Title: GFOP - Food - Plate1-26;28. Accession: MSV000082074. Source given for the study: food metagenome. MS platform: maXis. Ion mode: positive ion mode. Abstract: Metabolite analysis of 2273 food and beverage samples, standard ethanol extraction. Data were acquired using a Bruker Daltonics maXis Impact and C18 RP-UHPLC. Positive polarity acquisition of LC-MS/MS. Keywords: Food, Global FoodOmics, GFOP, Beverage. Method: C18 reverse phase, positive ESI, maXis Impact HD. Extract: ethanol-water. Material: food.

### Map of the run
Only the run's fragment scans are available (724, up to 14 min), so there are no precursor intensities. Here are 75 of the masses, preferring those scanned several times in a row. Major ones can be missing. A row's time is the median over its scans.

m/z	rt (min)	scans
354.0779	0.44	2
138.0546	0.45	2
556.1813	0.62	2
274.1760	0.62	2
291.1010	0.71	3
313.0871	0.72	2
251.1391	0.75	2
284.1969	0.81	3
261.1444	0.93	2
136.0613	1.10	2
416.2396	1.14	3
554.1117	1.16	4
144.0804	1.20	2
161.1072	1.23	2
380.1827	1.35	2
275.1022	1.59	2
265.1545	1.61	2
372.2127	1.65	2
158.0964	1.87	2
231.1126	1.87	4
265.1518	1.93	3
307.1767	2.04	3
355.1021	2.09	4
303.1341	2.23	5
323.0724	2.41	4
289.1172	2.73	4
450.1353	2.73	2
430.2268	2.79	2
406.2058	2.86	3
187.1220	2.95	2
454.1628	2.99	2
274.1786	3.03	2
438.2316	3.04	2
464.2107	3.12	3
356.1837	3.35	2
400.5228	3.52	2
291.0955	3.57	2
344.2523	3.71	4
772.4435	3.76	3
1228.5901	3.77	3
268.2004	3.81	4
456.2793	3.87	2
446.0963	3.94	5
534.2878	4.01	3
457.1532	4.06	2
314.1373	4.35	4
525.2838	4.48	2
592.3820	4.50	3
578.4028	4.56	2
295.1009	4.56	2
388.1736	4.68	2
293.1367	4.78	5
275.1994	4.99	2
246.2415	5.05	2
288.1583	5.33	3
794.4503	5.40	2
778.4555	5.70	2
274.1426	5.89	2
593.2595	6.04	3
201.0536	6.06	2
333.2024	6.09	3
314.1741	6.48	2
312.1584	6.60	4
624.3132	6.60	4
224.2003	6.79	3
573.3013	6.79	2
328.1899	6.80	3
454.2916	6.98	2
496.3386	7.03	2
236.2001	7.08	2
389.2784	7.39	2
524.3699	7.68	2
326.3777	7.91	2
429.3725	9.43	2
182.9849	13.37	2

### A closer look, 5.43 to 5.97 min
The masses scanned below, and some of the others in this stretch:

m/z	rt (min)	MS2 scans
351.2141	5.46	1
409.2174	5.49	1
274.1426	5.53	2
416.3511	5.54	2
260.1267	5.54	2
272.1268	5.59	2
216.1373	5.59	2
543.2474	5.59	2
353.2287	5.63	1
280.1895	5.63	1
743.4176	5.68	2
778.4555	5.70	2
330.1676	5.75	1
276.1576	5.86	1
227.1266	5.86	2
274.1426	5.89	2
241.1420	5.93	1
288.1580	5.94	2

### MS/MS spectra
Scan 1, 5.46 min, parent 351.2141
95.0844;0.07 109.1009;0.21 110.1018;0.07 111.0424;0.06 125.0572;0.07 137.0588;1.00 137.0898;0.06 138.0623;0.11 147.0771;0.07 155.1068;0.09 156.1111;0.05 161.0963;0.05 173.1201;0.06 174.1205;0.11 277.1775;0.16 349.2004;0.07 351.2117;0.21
Ion formula probably C20H31O5+.
Peaks:
95.0844: C7H11+
109.1009: C8H13+
111.0424: C6H7O2+
137.0588: C8H9O2+
155.1068: C9H15O2+ (C11H16O3 lost)
161.0963: C11H13O+ (C9H18O4 lost)
277.1775: C17H25O3+ (C3H6O2 lost)
351.2117: C20H31O5+ precursor

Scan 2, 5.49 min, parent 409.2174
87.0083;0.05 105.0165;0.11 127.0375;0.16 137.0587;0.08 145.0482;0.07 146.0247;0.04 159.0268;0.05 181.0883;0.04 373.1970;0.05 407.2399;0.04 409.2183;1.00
Precursor loses 2 H2O to 373.1970. Small ions: 105.0165 C3H5O4+, 87.0083 C3H3O3+.

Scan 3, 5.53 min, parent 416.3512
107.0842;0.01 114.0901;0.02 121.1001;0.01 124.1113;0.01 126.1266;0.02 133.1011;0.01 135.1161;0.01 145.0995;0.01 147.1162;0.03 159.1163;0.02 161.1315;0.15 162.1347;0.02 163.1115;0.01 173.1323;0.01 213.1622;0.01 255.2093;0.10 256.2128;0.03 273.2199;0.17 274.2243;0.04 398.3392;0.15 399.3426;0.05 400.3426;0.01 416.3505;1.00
Neutral formula C27H45NO2 ([M+H]+); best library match Tomatidine, SMILES CC1CCC2(NC1)OC1CC3C4CCC5CC(O)CCC5(C)C4CCC3(C)C1C2C.
Peaks:
107.0842: C8H11+
114.0901: C6H12NO+
124.1113: C8H14N+
126.1266: C8H16N+
135.1161: C10H15+
145.0995: C11H13+
147.1162: C11H15+
159.1163: C12H15+
161.1315: C12H17+
255.2093: C19H27+ (C8H19NO2 lost)
273.2199: C19H29O+ (C8H17NO lost)
398.3392: C27H44NO+ (H2O lost)
416.3505: C27H46NO2+ precursor

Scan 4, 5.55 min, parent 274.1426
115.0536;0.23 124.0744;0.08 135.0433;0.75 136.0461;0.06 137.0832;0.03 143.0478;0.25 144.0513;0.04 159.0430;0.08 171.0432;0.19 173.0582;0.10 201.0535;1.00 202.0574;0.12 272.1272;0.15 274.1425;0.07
Neutral formula C16H19NO3 ([M+H]+); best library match Piperlonguminine, SMILES CC(C)CNC(=O)C=CC=Cc1ccc2c(c1)OCO2.
Peaks:
115.0536: C9H7+ (C7H13NO3 lost)
135.0433: C8H7O2+ (C8H13NO lost)
143.0478: C10H7O+ (C6H13NO2 lost)
159.0430: C10H7O2+ (C6H13NO lost)
171.0432: C11H7O2+ (C5H13NO lost)
173.0582: C11H9O2+ (piece *C=CC=Cc1ccc2c(c1)OCO2)
201.0535: C12H9O3+ (piece *C(=O)C=CC=Cc1ccc2c(c1)OCO2)
274.1425: C16H20NO3+ precursor

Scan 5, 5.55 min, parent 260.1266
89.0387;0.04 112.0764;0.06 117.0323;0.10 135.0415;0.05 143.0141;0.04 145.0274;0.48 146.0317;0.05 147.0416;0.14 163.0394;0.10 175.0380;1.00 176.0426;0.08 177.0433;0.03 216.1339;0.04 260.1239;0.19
C15H17NO3, seen as [M+H]+. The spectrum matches Ilepcimide, O=C(C=Cc1ccc2c(c1)OCO2)N1CCCCC1 (MSI level 2).
Peaks:
89.0387: C7H5+ (C8H13NO3 lost)
112.0764: C6H10NO+ (piece *C(=O)N1CCCCC1)
117.0323: C8H5O+ (C7H13NO2 lost)
145.0274: C9H5O2+ (C6H13NO lost)
163.0394: C9H7O3+ caffeoyl acylium
175.0380: C10H7O3+ (piece *C(=O)C=Cc1ccc2c(c1)OCO2)
260.1239: C15H18NO3+ precursor

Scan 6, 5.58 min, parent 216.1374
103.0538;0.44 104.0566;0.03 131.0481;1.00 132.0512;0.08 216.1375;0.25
The ion is C14H18NO+.
Peaks:
103.0538: C8H7+ (C6H11NO lost)
131.0481: C9H7O+ (C5H11N lost)
216.1375: C14H18NO+ precursor

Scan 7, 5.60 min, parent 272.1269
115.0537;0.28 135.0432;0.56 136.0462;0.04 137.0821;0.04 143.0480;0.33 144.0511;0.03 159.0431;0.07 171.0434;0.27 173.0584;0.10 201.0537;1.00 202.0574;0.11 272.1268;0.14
[M+H]+, C16H17NO3, O=C(C=CC=Cc1ccc2c(c1)OCO2)N1CCCC1, Piperyline [level 2].
Peaks:
115.0537: C9H7+ (C7H11NO3 lost)
135.0432: C8H7O2+ (C8H11NO lost)
143.0480: C10H7O+ (C6H11NO2 lost)
159.0431: C10H7O2+ (C6H11NO lost)
171.0434: C11H7O2+ (C5H11NO lost)
173.0584: C11H9O2+ (piece *C=CC=Cc1ccc2c(c1)OCO2)
201.0537: C12H9O3+ (piece *C(=O)C=CC=Cc1ccc2c(c1)OCO2)
272.1268: C16H18NO3+ precursor

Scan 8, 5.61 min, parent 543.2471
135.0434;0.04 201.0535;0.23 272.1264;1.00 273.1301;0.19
Appears at about the same time as scan 7, and together they fit one molecule, C16H17NO3, as [M+H]+ there and [2M+H]+ here. The ion is then C32H35N2O6+.
Peaks:
201.0535: C12H9O3+
272.1264: C16H18NO3+

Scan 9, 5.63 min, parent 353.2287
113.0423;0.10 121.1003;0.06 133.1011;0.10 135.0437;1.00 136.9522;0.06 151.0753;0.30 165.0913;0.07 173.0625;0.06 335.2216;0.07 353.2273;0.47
Ion formula probably C18H34NaO5+. Another ion of the same compound would help confirm this.
Peaks:
121.1003: C9H13+
133.1011: C10H13+
135.0437: C8H7O2+
151.0753: C9H11O2+
165.0913: C10H13O2+
353.2273: C18H34NaO5+ precursor

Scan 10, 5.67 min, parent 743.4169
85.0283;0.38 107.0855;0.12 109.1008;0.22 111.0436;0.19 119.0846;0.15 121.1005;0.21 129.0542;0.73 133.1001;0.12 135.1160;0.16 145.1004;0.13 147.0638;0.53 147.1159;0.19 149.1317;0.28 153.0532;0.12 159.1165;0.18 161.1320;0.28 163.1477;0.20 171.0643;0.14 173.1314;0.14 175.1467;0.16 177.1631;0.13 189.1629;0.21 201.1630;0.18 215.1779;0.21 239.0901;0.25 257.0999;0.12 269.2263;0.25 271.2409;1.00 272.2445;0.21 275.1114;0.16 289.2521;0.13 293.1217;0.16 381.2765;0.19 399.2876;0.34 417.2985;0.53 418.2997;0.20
Ion C38H63O14+, likely [M+H]+ of C38H62O14; structure open.
Peaks:
85.0283: C4H5O2+
107.0855: C8H11+
109.1008: C8H13+
111.0436: C6H7O2+
119.0846: C9H11+
121.1005: C9H13+
129.0542: C6H9O3+
133.1001: C10H13+
135.1160: C10H15+
145.1004: C11H13+
147.0638: C6H11O4+
147.1159: C11H15+
149.1317: C11H17+
153.0532: C8H9O3+
159.1165: C12H15+
161.1320: C12H17+
163.1477: C12H19+
171.0643: C8H11O4+
173.1314: C13H17+
175.1467: C13H19+
177.1631: C13H21+
189.1629: C14H21+
201.1630: C15H21+
215.1779: C16H23+
239.0901: C12H15O5+
257.0999: C12H17O6+
269.2263: C20H29+
271.2409: C20H31+
275.1114: C12H19O7+
289.2521: C20H33O+
293.1217: C12H21O8+
381.2765: C26H37O2+
399.2876: C26H39O3+
417.2985: C26H41O4+

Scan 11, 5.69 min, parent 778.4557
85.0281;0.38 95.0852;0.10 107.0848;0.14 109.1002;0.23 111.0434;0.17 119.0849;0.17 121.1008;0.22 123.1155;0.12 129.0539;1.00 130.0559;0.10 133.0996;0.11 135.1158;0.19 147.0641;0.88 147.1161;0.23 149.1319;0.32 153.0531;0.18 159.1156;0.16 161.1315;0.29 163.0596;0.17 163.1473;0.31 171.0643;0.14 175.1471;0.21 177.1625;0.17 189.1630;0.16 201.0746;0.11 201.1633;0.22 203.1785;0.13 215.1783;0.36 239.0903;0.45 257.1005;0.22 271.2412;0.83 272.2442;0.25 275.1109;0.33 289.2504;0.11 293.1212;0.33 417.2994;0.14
Ion C38H68NO15+, likely [M+NH4]+ of C38H64O15; structure open.
Peaks:
85.0281: C4H5O2+
95.0852: C7H11+
107.0848: C8H11+
109.1002: C8H13+
111.0434: C6H7O2+
119.0849: C9H11+
121.1008: C9H13+
123.1155: C9H15+
129.0539: C6H9O3+
133.0996: C10H13+
135.1158: C10H15+
147.0641: C6H11O4+
147.1161: C11H15+
149.1319: C11H17+
153.0531: C8H9O3+
159.1156: C12H15+
161.1315: C12H17+
163.0596: C6H11O5+
163.1473: C12H19+
171.0643: C8H11O4+
175.1471: C13H19+
177.1625: C13H21+
189.1630: C14H21+
201.0746: C9H13O5+
201.1633: C15H21+
203.1785: C15H23+
215.1783: C16H23+
239.0903: C12H15O5+
257.1005: C12H17O6+
271.2412: C20H31+
275.1109: C12H19O7+
289.2504: C20H33O+
293.1212: C12H21O8+
417.2994: C26H41O4+

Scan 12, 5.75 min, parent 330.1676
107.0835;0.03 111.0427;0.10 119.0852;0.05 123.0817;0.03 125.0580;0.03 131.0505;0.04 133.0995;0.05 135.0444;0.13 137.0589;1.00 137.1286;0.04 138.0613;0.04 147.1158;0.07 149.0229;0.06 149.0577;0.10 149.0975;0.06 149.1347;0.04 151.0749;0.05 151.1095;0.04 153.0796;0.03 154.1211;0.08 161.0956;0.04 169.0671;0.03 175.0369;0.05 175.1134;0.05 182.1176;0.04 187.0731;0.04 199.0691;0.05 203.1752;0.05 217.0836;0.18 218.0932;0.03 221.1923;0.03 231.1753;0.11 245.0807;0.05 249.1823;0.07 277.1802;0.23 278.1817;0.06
Ion formula probably C19H24NO4+.
Peaks:
111.0427: C6H7O2+
119.0852: C9H11+
133.0995: C10H13+ (C9H11NO4 lost)
135.0444: C8H7O2+ (C11H17NO2 lost)
137.0589: C8H9O2+ (C11H15NO2 lost)
147.1158: C11H15+ (C8H9NO4 lost)
149.0229: C8H5O3+ (C11H19NO lost)
149.0577: C9H9O2+ (C10H15NO2 lost)
151.0749: C9H11O2+ (C10H13NO2 lost)
154.1211: C9H16NO+ (C10H8O3 lost)
175.0369: C10H7O3+ (C9H17NO lost)
182.1176: C10H16NO2+ (C9H8O2 lost)
217.0836: C13H13O3+ (C6H11NO lost)
245.0807: C14H13O4+ (C5H11N lost)

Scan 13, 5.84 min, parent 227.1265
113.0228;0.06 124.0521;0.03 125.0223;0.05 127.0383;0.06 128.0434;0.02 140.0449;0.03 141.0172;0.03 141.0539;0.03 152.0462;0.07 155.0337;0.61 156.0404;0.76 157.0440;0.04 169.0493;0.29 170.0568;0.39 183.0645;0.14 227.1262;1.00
Likely Allixin, CCCCCc1oc(C)c(OC)c(=O)c1O (C12H18O4, [M+H]+).
Peaks:
113.0228: C5H5O3+ (C7H14O lost)
125.0223: C6H5O3+ (C6H14O lost)
127.0383: C6H7O3+ (C6H12O lost)
155.0337: C7H7O4+ (piece *c1oc(C)c(OC)c(=O)c1O)
169.0493: C8H9O4+ (piece *Cc1oc(C)c(OC)c(=O)c1O)
183.0645: C9H11O4+ (C3H8 lost)
227.1262: C12H19O4+ precursor
Possible structures for C12H18O4 [M+H]+ (probability):
Allixin, CCCCCc1oc(C)c(OC)c(=O)c1O: 0.73
3-butyl-4,5-dimethoxybenzene-1,2-diol, CCCCc1c(O)c(O)cc(OC)c1OC: 0.03
something else: 0.24

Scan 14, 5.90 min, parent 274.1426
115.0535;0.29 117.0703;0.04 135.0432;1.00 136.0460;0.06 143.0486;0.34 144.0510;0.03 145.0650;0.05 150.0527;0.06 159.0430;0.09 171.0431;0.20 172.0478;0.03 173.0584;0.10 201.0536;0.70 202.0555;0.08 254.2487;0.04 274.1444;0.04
C16H19NO3, seen as [M+H]+. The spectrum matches Piperlonguminine, CC(C)CNC(=O)C=CC=Cc1ccc2c(c1)OCO2 (MSI level 2).
Peaks:
115.0535: C9H7+ (C7H13NO3 lost)
117.0703: C9H9+ (C7H11NO3 lost)
135.0432: C8H7O2+ (C8H13NO lost)
143.0486: C10H7O+ (C6H13NO2 lost)
145.0650: C10H9O+ (C6H11NO2 lost)
159.0430: C10H7O2+ (C6H13NO lost)
171.0431: C11H7O2+ (C5H13NO lost)
173.0584: C11H9O2+ (piece *C=CC=Cc1ccc2c(c1)OCO2)
201.0536: C12H9O3+ (piece *C(=O)C=CC=Cc1ccc2c(c1)OCO2)
274.1444: C16H20NO3+ precursor

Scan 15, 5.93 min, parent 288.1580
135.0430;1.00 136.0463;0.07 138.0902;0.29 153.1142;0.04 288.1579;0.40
Level 2: Piperanine | C17H21NO3 | [M+H]+ | O=C(C=CCCc1ccc2c(c1)OCO2)N1CCCCC1.
Peaks:
135.0430: C8H7O2+ methylenedioxybenzyl or methoxybenzoyl
138.0902: C8H12NO+ (piece *C=CC(=O)N1CCCCC1)
288.1579: C17H22NO3+ precursor

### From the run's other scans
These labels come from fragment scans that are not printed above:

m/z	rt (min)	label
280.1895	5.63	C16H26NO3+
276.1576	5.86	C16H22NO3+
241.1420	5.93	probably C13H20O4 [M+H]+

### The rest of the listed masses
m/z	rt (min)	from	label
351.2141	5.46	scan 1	tentatively C20H31O5+
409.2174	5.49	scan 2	unlabelled
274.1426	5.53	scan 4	putatively Piperlonguminine, C16H19NO3 [M+H]+
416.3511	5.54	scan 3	putatively Tomatidine, C27H45NO2 [M+H]+
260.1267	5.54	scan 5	putatively Ilepcimide, C15H17NO3 [M+H]+
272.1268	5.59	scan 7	putatively Piperyline, C16H17NO3 [M+H]+
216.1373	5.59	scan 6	C14H18NO+
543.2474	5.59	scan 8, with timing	probably [2M+H]+ of the molecule that gives 272.1268 (putatively Piperyline)
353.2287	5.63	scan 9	tentatively C18H34NaO5+
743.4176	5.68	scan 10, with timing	probably [M+H-H2O]+ of the molecule that gives 778.4555 (C38H64O15)
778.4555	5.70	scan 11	probably C38H64O15 [M+NH4]+
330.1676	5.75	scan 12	tentatively C19H24NO4+
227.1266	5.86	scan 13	likely Allixin, C12H18O4 [M+H]+
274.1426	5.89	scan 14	putatively Piperlonguminine, C16H19NO3 [M+H]+
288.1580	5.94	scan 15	putatively Piperanine, C17H21NO3 [M+H]+

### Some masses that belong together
- At 5.59 min, 2 masses probably come from one molecule, putatively Piperyline (C16H17NO3): 272.1268 [M+H]+ and 543.2474 [2M+H]+.
- At 5.70 min, 2 masses probably come from one molecule, C38H64O15: 778.4555 [M+NH4]+ and 743.4176 [M+H-H2O]+.